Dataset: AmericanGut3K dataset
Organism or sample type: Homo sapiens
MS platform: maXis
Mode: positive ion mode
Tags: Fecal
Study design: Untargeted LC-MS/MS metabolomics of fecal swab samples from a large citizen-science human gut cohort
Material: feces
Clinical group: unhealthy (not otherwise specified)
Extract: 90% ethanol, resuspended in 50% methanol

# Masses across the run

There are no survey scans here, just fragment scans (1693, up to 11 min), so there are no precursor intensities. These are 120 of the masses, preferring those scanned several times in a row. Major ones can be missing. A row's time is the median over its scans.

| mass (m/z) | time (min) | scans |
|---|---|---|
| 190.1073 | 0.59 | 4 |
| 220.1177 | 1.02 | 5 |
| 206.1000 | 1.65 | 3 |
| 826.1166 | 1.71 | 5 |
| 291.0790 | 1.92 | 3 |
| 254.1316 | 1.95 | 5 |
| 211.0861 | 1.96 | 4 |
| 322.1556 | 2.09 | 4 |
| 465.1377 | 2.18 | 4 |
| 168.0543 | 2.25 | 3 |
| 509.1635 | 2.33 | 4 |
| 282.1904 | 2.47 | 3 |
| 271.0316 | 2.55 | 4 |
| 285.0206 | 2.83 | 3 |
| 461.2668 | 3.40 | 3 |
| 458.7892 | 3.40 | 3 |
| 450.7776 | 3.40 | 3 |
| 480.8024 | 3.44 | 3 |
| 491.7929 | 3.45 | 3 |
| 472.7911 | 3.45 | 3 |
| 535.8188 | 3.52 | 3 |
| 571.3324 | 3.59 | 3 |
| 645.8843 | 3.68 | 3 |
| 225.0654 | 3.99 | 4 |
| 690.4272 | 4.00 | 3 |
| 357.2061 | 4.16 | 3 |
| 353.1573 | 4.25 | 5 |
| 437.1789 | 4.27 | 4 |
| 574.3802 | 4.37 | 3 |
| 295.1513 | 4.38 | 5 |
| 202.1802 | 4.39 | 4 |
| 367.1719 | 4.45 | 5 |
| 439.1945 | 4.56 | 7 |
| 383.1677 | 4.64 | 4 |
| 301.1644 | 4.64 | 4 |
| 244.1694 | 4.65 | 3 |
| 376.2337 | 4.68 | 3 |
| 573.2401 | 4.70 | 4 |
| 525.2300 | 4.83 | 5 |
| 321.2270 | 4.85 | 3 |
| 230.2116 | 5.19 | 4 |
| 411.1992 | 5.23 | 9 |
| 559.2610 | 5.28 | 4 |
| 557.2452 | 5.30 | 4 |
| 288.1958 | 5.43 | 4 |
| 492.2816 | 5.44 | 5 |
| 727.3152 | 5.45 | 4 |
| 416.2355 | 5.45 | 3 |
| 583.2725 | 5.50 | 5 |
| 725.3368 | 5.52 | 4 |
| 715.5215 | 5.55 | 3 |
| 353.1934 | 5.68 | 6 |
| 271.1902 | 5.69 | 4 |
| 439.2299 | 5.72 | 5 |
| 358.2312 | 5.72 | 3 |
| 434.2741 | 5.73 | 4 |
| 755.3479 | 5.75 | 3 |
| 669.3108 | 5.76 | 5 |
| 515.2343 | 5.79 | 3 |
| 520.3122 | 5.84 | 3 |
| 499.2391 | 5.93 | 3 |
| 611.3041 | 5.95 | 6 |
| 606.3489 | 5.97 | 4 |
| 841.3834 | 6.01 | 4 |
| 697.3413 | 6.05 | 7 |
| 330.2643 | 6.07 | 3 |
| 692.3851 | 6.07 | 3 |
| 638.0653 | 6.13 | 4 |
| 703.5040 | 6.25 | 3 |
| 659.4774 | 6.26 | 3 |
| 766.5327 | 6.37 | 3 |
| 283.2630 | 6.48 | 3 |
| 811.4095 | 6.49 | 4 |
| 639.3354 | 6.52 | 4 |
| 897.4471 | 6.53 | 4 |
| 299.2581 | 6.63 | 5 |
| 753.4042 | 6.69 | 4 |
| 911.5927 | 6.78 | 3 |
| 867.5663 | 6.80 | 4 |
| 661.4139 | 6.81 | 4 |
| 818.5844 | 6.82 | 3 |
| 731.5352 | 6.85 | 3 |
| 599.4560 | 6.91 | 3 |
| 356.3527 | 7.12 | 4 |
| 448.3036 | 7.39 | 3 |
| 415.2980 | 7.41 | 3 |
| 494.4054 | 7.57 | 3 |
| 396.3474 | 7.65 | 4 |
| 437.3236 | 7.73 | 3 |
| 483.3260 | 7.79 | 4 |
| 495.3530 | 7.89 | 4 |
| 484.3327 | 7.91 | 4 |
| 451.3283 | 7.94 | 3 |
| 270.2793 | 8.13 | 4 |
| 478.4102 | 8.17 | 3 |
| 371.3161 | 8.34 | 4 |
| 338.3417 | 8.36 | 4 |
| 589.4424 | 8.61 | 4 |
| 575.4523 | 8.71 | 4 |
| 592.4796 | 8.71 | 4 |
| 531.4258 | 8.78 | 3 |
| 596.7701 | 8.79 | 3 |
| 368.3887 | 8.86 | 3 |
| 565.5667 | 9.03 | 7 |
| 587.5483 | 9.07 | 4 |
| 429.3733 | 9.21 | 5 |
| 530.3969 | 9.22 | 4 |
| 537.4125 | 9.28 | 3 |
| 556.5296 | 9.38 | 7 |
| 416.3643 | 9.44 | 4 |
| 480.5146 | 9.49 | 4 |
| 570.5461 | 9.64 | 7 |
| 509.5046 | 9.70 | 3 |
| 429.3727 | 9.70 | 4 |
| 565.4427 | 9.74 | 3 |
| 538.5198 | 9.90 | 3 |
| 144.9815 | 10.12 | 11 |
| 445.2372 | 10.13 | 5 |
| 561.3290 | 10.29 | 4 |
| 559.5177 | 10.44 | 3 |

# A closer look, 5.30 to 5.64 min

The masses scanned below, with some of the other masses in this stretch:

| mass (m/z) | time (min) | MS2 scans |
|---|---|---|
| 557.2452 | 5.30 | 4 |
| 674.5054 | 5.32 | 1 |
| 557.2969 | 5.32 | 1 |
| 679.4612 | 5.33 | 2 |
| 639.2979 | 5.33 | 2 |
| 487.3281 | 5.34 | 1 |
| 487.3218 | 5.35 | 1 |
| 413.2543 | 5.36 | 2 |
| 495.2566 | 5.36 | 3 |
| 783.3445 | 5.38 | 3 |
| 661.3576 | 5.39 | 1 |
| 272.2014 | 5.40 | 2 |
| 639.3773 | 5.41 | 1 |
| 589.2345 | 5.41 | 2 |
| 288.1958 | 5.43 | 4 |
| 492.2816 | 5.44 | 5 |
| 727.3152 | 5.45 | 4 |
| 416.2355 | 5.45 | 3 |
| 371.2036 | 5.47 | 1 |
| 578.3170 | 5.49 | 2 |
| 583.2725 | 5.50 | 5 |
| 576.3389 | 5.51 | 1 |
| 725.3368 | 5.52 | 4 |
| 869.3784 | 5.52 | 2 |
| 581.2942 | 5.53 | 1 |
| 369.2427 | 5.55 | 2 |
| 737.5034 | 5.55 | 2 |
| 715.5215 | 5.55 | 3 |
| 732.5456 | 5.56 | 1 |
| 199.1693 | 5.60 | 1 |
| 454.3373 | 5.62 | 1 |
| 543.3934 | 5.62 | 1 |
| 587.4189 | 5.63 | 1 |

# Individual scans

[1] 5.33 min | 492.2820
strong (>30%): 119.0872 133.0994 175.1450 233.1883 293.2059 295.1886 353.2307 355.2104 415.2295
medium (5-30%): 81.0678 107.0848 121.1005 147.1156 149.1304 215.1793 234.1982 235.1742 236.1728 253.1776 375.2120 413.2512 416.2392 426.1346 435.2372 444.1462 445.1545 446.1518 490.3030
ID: The ion is C23H42NO10+. A better scan would help confirm this.

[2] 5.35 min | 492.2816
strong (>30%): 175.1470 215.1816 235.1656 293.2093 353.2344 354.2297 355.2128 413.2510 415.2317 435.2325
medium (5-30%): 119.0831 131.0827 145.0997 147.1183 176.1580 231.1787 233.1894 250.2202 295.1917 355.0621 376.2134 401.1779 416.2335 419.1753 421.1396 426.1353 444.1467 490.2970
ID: Best ion formula, uncertain: C23H42NO10+. A better scan would help confirm this.

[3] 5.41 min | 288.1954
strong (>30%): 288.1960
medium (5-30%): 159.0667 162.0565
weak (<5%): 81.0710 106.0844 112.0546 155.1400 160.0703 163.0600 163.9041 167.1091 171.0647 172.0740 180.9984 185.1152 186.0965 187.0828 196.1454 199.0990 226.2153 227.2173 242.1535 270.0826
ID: The ion is C18H26NO2+.

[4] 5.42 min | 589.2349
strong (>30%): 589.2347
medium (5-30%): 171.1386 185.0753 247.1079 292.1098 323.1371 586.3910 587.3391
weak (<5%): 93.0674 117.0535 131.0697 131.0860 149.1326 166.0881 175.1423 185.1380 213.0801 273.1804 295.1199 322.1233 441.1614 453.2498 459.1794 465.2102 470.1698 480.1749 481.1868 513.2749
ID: By mass alone: 149.1326 C11H17+, 131.0860 C10H11+, 117.0535 C5H9O3+.

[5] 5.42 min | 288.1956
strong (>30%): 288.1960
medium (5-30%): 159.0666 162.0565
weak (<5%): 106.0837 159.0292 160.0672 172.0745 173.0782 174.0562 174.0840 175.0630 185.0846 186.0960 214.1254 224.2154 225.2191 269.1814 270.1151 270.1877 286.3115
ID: The ion is C18H26NO2+. A better scan would help confirm this.

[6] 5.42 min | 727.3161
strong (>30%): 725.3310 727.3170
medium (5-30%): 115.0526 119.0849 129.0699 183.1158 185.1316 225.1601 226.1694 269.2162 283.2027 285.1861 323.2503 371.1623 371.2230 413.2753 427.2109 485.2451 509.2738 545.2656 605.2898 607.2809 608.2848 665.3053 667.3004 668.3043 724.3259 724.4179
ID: Best ion formula, uncertain: C33H52NaO16+. Another ion of the same compound would help confirm this.

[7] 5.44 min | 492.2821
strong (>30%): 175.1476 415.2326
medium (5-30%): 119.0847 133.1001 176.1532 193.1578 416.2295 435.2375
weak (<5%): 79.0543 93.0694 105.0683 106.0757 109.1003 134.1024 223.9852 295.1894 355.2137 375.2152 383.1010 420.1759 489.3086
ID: Fragment formulas: 415.2326 C21H35O8+, 175.1476 C13H19+, 133.1001 C10H13+, 119.0847 C9H11+. Ion C23H42NO10+, likely [M+NH4]+ of C23H38O10; structure open. Likely class: Carboxylic acids and derivatives.
Possible structures for C23H38O10 [M+NH4]+ (probability): 9% (4,6,7,9-tetraacetyloxy-5-propyldecan-2-yl) acetate, CCCC(C(CC(C)OC(C)=O)OC(C)=O)C(OC(C)=O)C(CC(C)OC(C)=O)OC(C)=O; 5% CCCC(CC(CC(CC(CC(C)OC(C)=O)OC(C)=O)OC(C)=O)OC(C)=O)OC(C)=O (in silico); 86% none of these

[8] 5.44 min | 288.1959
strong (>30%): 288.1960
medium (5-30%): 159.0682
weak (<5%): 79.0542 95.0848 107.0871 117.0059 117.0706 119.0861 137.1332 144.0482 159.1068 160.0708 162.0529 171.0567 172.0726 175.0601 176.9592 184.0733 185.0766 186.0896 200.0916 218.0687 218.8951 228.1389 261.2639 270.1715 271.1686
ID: The ion is C18H26NO2+. Likely class: Quinolines and derivatives.

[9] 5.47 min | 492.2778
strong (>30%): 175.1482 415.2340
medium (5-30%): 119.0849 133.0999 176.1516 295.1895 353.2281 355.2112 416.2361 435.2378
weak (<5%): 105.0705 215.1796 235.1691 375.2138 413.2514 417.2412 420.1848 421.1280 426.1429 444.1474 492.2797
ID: Fragment formulas: 415.2340 C21H35O8+, 175.1482 C13H19+, 133.0999 C10H13+, 119.0849 C9H11+. Ion C23H42NO10+, likely [M+NH4]+ of C23H38O10; structure open. Likely class: Carboxylic acids and derivatives.
Possible structures for C23H38O10 [M+NH4]+ (probability): 9% (4,6,7,9-tetraacetyloxy-5-propyldecan-2-yl) acetate, CCCC(C(CC(C)OC(C)=O)OC(C)=O)C(OC(C)=O)C(CC(C)OC(C)=O)OC(C)=O; 5% CCCC(CC(CC(CC(CC(C)OC(C)=O)OC(C)=O)OC(C)=O)OC(C)=O)OC(C)=O (in silico); 86% none of these

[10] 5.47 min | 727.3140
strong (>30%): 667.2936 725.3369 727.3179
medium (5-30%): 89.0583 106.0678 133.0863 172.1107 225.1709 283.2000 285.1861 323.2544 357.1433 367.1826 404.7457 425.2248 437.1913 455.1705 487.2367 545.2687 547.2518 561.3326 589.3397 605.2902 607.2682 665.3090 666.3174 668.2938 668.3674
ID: Mass differences fit C2H4O2 to 667.2936. By mass alone: 133.0863 C6H13O3+. Commonly read as 133.0863 (polyethylene glycol unit), though other structures fit.

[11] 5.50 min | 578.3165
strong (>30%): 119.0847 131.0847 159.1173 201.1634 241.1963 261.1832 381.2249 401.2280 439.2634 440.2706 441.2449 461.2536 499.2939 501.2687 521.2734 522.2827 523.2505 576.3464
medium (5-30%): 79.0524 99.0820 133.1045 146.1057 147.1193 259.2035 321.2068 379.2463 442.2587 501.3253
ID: By mass alone: 159.1173 C12H15+, 131.0847 C10H11+, 119.0847 C9H11+.

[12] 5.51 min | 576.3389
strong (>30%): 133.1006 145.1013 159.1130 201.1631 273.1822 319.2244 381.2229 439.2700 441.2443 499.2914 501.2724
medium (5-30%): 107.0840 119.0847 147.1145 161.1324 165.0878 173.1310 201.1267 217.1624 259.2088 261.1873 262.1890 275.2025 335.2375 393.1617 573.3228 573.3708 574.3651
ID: By mass alone: 161.1324 C12H17+, 145.1013 C11H13+, 133.1006 C10H13+, 119.0847 C9H11+.

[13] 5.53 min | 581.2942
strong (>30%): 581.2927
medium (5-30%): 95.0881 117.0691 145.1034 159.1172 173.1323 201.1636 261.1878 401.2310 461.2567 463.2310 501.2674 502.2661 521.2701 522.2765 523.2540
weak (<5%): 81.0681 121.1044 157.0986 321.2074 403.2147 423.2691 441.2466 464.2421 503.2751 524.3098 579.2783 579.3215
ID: Fragments: 401.2310 C22H34NaO5+, 201.1636 C15H21+, 159.1172 C12H15+, 117.0691 C9H9+. Best ion formula, uncertain: C28H46NaO11+.

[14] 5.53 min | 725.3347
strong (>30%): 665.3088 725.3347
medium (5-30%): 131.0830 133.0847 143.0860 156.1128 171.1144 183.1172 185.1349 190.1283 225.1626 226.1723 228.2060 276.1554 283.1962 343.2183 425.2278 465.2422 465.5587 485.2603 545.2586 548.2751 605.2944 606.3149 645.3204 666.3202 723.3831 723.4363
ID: Best ion formula, uncertain: C34H54NaO15+. A better scan would help confirm this.

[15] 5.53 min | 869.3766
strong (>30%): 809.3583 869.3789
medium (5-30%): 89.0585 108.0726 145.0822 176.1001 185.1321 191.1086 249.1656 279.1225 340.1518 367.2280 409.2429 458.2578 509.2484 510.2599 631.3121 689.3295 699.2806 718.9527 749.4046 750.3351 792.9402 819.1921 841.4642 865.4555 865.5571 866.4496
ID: Best ion formula, uncertain: C40H62NaO19+. A better scan would help confirm this.

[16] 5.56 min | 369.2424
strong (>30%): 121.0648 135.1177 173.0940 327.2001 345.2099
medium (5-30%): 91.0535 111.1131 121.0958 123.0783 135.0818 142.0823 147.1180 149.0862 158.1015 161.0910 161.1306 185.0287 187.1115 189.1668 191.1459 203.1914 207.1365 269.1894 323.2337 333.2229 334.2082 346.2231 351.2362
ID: The ion is C24H33O3+. A better scan would help confirm this.

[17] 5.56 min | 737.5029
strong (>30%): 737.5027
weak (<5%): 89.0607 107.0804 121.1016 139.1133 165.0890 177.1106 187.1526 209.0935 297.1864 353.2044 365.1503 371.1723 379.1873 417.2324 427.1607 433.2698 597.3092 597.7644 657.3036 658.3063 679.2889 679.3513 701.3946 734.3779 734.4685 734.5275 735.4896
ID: The ion is C36H74NaO13+. Another ion of the same compound would help confirm this.

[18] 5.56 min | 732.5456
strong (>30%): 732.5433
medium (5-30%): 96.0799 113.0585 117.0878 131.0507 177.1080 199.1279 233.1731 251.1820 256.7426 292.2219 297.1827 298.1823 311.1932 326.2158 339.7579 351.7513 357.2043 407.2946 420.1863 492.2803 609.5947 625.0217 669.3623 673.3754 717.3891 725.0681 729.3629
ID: Best ion formula, uncertain: C36H78NO13+. A better scan would help confirm this. Much of the strong signal is not assigned to this ion.

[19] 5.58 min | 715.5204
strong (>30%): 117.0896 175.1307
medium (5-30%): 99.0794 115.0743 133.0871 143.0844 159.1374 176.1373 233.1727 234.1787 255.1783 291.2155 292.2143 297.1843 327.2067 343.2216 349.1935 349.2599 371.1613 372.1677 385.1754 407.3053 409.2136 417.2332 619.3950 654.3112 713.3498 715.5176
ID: [M+H]+ of C36H74O13, probably PPG (12), CC(O)COC(C)COC(C)COC(C)COC(C)COC(C)COC(C)COC(C)COC(C)COC(C)COC(C)COC(C)CO. Likely class: Organooxygen compounds. A better scan would help confirm this.
Possible structures for C36H74O13 [M+H]+ (probability): 75% PPG (12), CC(O)COC(C)COC(C)COC(C)COC(C)COC(C)COC(C)COC(C)COC(C)COC(C)COC(C)COC(C)CO; 25% none of these

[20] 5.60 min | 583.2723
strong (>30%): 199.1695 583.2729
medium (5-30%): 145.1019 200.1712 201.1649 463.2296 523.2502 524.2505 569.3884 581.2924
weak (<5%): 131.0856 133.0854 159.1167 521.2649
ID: Fragments: 199.1695 C12H23O2+, 133.0854 C6H13O3+. Best ion formula, uncertain: C27H44NaO12+.

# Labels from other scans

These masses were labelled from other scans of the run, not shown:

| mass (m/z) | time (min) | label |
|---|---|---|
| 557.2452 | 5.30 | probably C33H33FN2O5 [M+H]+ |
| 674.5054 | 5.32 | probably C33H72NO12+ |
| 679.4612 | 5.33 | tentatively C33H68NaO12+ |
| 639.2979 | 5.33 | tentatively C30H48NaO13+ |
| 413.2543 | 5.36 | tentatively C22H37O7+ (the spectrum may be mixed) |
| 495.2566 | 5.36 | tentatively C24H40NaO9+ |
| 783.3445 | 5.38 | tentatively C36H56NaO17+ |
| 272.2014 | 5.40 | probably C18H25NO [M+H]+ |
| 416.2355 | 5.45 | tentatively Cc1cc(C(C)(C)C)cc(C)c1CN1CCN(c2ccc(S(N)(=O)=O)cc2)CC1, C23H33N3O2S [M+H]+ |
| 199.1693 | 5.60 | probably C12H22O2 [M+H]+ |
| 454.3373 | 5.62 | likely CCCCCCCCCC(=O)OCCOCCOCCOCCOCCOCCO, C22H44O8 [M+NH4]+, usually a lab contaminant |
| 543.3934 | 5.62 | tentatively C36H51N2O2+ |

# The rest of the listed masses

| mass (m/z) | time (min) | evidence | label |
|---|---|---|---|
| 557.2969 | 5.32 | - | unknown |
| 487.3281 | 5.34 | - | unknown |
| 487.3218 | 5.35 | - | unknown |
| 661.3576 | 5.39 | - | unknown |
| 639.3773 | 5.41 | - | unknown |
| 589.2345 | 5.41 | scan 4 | unknown |
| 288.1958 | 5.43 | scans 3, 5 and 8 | probably C18H26NO2+ |
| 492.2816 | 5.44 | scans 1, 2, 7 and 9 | probably C23H38O10 [M+NH4]+ |
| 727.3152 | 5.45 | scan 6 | tentatively C33H52NaO16+ |
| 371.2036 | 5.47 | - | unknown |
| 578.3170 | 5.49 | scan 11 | unknown |
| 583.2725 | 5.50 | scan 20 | tentatively C27H44NaO12+ |
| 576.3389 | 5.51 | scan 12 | unknown |
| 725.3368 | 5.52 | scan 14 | tentatively C34H54NaO15+ |
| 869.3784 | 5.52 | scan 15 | tentatively C40H62NaO19+ |
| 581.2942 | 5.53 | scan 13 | tentatively C28H46NaO11+ |
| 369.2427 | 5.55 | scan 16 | probably C24H33O3+ |
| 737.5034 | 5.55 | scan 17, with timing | probably [M+Na]+ of the molecule that gives 715.5215 (likely PPG (12)), usually a lab contaminant |
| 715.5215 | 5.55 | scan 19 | likely PPG (12), C36H74O13 [M+H]+, usually a lab contaminant |
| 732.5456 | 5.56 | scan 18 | tentatively C36H78NO13+ (the spectrum may be mixed) |
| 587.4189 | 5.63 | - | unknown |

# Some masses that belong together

- At 5.55 min, 2 masses probably come from one molecule, likely PPG (12) (C36H74O13), usually a lab contaminant: 715.5215 [M+H]+ and 737.5034 [M+Na]+.